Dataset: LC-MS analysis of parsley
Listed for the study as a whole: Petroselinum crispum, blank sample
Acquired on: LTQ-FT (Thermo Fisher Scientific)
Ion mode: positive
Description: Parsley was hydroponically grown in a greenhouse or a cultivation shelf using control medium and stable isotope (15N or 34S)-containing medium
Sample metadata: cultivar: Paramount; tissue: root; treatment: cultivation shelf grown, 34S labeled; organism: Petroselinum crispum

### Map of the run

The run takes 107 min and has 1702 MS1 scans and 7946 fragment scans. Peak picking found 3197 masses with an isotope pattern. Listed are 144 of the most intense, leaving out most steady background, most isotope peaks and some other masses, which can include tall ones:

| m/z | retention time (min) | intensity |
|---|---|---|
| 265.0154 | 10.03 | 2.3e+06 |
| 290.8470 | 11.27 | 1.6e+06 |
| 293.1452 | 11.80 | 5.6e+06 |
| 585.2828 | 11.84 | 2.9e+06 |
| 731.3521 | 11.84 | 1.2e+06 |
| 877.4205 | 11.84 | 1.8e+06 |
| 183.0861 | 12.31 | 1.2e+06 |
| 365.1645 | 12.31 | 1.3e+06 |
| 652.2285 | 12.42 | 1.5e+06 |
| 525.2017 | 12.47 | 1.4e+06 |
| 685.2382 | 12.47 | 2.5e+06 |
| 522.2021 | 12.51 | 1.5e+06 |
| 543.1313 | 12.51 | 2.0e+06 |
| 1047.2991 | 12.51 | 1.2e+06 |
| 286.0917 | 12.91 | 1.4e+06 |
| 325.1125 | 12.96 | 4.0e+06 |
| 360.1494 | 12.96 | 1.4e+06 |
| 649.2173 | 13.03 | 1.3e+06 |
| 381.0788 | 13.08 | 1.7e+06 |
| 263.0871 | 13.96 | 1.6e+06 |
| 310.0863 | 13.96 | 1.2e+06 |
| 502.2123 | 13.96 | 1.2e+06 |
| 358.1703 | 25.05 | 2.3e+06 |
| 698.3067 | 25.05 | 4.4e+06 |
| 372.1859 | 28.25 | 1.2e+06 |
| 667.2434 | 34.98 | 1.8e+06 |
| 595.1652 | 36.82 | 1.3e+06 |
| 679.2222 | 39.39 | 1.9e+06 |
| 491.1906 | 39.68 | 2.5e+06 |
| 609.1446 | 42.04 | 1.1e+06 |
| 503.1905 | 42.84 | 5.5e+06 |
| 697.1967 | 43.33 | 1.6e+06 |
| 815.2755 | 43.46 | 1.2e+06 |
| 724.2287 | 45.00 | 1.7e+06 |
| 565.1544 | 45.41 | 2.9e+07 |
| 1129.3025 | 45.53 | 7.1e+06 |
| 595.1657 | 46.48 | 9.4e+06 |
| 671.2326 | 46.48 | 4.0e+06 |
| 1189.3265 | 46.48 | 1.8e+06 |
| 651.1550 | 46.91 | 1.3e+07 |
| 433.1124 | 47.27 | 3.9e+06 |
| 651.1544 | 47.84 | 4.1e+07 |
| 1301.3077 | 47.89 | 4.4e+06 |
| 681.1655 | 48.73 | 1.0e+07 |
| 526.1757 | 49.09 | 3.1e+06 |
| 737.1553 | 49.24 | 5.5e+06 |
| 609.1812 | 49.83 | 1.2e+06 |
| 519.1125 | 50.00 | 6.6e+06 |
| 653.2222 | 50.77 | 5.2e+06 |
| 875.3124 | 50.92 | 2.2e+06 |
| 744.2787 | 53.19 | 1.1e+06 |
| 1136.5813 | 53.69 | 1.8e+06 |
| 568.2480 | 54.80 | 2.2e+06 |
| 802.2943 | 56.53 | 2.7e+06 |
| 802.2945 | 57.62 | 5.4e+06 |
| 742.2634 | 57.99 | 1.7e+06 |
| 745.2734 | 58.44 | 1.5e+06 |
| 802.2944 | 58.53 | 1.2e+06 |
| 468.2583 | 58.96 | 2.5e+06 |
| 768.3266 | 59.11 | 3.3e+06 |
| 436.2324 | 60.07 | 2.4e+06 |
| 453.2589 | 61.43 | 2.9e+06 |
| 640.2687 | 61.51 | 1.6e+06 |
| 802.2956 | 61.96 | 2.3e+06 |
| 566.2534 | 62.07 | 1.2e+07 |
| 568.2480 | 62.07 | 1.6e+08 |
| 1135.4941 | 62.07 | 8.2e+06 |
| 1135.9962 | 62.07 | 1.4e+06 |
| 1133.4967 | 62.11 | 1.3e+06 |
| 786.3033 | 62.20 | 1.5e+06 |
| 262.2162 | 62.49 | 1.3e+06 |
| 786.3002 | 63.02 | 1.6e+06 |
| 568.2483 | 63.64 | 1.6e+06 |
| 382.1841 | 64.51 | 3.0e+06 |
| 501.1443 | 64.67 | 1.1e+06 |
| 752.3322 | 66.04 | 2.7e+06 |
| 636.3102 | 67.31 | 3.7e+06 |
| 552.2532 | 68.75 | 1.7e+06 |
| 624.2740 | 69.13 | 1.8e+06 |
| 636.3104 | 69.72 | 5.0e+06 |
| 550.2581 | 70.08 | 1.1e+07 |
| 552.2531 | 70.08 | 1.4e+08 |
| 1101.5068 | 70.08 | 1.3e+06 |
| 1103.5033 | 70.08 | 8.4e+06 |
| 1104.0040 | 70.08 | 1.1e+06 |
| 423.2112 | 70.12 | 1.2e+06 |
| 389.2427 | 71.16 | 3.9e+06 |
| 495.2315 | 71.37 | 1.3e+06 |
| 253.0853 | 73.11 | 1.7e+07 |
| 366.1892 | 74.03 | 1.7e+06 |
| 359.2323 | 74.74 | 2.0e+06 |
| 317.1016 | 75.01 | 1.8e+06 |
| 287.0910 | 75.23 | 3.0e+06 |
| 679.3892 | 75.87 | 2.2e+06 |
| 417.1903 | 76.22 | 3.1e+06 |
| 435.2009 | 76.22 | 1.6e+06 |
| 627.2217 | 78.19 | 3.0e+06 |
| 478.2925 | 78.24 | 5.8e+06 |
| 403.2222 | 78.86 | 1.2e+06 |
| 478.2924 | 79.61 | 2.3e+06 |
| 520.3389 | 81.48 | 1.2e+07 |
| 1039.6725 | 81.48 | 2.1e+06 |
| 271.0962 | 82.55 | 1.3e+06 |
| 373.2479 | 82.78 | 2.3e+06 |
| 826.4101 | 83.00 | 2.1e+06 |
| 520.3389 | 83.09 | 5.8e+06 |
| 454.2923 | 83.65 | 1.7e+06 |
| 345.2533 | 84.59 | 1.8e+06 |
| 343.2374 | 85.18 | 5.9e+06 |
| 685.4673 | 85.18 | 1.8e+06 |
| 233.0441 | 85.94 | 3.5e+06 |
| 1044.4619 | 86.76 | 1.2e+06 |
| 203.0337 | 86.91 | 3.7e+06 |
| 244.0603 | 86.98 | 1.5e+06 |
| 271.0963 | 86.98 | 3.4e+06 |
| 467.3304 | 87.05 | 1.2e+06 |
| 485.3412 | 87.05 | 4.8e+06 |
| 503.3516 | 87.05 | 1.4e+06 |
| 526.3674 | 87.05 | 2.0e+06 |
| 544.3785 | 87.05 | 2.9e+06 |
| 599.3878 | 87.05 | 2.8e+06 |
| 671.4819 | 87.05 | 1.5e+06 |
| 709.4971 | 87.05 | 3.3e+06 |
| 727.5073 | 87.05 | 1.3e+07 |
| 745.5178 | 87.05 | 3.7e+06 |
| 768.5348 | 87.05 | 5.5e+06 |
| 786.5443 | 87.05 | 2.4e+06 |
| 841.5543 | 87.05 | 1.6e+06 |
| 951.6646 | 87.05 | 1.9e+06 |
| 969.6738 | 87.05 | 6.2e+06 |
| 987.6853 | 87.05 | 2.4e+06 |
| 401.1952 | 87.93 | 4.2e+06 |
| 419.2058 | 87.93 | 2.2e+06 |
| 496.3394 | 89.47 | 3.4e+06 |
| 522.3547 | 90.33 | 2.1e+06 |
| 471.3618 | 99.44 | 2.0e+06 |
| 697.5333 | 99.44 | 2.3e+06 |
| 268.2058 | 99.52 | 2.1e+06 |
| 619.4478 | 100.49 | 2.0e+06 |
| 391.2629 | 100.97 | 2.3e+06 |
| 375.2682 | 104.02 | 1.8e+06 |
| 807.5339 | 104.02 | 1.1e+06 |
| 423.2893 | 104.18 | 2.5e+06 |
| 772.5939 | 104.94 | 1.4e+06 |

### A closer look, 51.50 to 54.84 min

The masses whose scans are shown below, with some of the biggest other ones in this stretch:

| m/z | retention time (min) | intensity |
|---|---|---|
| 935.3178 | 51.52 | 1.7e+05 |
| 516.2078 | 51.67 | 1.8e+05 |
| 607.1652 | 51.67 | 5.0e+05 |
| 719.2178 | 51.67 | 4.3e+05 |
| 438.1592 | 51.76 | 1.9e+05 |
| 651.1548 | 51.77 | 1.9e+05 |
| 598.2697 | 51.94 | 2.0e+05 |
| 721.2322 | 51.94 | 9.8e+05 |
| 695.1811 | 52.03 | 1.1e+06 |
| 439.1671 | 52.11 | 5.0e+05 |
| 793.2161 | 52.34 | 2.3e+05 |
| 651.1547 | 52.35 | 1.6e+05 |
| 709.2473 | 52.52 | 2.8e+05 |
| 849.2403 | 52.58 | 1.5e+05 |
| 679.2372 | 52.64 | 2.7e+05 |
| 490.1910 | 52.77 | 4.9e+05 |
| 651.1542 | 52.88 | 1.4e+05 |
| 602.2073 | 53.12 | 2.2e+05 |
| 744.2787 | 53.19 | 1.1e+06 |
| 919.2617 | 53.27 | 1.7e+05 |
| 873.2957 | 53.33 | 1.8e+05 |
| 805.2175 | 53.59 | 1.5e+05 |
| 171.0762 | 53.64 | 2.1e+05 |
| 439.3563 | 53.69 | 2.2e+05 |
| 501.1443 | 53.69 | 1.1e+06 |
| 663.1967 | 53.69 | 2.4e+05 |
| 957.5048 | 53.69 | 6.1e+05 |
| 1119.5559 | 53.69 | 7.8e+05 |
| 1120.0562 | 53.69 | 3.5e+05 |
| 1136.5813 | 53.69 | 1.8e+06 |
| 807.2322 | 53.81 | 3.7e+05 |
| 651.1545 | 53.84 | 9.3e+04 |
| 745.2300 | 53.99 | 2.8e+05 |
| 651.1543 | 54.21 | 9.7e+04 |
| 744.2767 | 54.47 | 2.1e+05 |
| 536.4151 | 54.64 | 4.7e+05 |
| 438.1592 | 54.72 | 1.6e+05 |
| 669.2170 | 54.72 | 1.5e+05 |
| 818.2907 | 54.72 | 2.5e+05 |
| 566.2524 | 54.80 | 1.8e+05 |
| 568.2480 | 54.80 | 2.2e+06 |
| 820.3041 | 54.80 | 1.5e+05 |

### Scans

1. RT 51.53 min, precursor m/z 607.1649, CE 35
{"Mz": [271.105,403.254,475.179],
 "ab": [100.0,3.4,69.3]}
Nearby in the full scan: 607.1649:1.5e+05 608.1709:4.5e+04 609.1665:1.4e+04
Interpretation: Best ion formula, uncertain: C28H31O15+. This scan alone may not settle the call. Much of the strong signal is not assigned to this ion.

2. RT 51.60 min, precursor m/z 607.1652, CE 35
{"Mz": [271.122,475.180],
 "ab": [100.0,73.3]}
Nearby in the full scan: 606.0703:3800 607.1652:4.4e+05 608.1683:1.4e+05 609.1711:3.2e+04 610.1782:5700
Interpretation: Best ion formula, uncertain: C28H31O15+. This scan alone may not settle the call. Much of the strong signal is not assigned to this ion.

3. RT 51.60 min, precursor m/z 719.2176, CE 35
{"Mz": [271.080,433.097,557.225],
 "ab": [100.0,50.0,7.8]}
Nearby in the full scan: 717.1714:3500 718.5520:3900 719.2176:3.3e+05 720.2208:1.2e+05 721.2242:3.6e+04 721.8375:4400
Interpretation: Formula candidates: C32H40NaO17+ 0.26. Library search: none.

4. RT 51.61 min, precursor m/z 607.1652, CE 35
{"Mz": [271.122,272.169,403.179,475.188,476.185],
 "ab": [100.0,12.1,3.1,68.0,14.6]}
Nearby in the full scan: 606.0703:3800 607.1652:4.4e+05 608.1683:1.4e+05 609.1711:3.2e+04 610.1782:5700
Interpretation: Best ion formula, uncertain: C28H31O15+. This scan alone may not settle the call. Much of the strong signal is not assigned to this ion.

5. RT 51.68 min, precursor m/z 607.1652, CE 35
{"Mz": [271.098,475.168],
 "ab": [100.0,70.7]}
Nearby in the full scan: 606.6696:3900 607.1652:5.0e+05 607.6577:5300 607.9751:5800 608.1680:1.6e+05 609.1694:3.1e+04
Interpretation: Best ion formula, uncertain: C28H31O15+. This scan alone may not settle the call.
Fragment ions:
- 271.098: C16H15O4+

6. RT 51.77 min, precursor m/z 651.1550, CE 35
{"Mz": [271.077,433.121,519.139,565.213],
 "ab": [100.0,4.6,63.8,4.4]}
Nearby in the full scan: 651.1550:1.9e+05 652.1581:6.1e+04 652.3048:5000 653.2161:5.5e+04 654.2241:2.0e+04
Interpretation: Ion formula C29H31O17+; adduct and structure open. This scan alone may not settle the call.

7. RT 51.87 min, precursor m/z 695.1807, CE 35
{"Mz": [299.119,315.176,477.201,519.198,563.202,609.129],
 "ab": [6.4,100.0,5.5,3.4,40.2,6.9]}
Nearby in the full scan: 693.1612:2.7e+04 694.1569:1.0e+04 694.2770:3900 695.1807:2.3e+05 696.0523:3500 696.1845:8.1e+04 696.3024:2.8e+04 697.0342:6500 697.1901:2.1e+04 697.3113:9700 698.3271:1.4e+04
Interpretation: Formula candidates: C25H36N4O17P+ 0.08. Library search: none.

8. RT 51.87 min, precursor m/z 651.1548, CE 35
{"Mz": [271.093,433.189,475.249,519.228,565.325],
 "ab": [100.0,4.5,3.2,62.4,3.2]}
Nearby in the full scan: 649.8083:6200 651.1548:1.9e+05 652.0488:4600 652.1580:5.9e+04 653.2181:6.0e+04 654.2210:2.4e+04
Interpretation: Ion formula C29H31O17+; adduct and structure open. This scan alone may not settle the call. Much of the strong signal is not assigned to this ion.

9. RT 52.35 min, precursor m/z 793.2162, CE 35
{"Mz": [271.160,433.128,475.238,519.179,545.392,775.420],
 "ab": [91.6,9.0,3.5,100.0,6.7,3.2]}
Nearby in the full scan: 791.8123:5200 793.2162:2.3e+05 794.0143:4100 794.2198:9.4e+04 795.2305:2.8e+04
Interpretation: Best ion formula, uncertain: C34H42NaO20+. This scan alone may not settle the call.

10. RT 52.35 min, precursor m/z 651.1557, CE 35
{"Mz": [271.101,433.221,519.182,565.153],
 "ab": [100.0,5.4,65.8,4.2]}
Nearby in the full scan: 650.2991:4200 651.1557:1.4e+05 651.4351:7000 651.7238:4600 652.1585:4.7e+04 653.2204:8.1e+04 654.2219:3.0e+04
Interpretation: Ion formula C29H31O17+; adduct and structure open. This scan alone may not settle the call.
Fragment ions:
- 565.153: C26H29O14+ (loss of C3H2O3)
- 271.101: C9H19O9+

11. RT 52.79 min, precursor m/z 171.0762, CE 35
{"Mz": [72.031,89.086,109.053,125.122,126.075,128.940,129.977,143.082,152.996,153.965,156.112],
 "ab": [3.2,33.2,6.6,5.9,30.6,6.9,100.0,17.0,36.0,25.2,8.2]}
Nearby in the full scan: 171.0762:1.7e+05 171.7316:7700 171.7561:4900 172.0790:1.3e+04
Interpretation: Neutral losses: CO to 143.082. By mass alone: 143.082 C6H11N2O2+. No formula scored well. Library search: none.

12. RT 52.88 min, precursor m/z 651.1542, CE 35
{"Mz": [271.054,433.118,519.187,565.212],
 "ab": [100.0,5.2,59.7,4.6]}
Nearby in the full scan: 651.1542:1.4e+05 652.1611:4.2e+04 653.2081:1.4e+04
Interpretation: C29H31O17+ fits the precursor's mass; [M+H]+ of C29H30O17. Structure not assigned.
Fragment ions:
- 519.187: C26H31O11+ (loss of C3O6)

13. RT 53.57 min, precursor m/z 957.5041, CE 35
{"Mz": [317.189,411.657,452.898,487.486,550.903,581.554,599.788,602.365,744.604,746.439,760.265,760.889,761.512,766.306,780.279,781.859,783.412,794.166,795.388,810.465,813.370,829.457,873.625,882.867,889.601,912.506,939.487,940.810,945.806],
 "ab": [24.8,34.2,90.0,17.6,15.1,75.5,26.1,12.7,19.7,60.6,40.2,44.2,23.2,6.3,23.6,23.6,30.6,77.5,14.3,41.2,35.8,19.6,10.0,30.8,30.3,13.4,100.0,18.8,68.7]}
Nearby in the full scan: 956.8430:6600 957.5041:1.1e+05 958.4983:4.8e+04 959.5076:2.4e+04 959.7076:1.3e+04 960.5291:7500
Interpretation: Best ion formula, uncertain: C48H77O19+. Much of the strong signal is not assigned to this ion.

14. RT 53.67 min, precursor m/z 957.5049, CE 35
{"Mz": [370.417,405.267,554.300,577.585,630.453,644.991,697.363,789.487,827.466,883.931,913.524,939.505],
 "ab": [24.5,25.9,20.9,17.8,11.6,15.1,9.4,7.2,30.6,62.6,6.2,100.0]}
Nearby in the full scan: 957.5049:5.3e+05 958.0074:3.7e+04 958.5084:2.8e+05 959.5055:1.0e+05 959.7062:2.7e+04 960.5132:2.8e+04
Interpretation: Best ion formula, uncertain: C48H77O19+.

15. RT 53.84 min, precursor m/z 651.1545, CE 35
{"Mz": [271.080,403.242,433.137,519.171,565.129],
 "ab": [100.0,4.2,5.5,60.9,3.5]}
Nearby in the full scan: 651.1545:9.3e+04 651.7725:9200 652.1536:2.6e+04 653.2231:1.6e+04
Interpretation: Formula candidates: C21H37N2O17P2+ 0.13. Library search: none.

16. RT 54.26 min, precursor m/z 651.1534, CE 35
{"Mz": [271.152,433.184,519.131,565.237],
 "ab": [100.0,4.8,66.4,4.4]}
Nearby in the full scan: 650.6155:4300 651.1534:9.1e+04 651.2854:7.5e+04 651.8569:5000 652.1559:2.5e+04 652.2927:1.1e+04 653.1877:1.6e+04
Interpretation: Ion formula C29H31O17+; adduct and structure open. This scan alone may not settle the call.

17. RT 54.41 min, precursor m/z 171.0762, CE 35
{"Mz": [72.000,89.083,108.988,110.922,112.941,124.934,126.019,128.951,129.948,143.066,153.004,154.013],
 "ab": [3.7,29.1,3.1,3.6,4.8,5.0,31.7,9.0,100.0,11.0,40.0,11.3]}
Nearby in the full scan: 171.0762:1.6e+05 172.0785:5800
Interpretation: Neutral losses: C2H7N to 126.019. By mass alone: 126.019 C5H4NO3+. No formula scored well. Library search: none.

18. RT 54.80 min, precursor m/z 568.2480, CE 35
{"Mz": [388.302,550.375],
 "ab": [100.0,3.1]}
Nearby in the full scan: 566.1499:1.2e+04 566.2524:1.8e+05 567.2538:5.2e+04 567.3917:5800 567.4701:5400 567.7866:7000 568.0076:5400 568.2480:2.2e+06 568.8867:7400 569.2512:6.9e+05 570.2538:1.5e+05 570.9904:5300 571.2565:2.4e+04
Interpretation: Formula candidates: C31H39NO7P+ 0.14. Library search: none.

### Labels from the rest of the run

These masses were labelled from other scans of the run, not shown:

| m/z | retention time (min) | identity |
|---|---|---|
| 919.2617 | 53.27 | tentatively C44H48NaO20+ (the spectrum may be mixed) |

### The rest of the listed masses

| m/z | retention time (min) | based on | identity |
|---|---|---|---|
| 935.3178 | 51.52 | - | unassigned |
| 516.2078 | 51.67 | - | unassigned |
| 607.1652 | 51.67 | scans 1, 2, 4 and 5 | tentatively C28H31O15+ (the spectrum may be mixed) |
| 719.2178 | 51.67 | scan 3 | unassigned |
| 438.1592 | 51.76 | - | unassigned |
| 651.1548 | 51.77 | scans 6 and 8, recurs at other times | probably C29H31O17+ (perhaps background, or a peak's tail) |
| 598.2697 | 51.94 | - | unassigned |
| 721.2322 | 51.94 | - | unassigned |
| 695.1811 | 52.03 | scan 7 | unassigned |
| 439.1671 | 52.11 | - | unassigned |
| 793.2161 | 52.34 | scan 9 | tentatively C34H42NaO20+ |
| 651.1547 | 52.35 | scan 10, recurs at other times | probably C29H31O17+ (perhaps background, or a peak's tail) |
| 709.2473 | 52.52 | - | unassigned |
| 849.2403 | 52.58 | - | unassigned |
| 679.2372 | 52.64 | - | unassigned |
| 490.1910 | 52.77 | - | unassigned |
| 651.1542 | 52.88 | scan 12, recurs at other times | probably C29H30O17 [M+H]+ (perhaps background, or a peak's tail) |
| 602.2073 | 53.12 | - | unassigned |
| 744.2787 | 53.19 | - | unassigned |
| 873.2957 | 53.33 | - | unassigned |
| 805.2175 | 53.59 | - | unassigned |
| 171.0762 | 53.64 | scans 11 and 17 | unassigned |
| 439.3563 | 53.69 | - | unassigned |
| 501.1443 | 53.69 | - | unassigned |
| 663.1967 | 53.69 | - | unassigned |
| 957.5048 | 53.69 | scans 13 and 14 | tentatively C48H77O19+ (the spectrum may be mixed) |
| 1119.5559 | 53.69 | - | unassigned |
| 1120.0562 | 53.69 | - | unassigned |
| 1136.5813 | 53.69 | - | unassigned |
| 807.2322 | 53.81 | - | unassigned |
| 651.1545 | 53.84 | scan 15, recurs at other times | unassigned (perhaps background, or a peak's tail) |
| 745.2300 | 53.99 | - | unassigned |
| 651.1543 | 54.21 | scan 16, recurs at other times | probably C29H31O17+ (perhaps background, or a peak's tail) |
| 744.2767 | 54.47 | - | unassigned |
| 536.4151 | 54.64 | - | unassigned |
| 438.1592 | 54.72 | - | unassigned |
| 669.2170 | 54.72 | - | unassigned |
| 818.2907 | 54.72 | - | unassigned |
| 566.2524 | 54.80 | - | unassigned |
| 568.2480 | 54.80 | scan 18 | unassigned |
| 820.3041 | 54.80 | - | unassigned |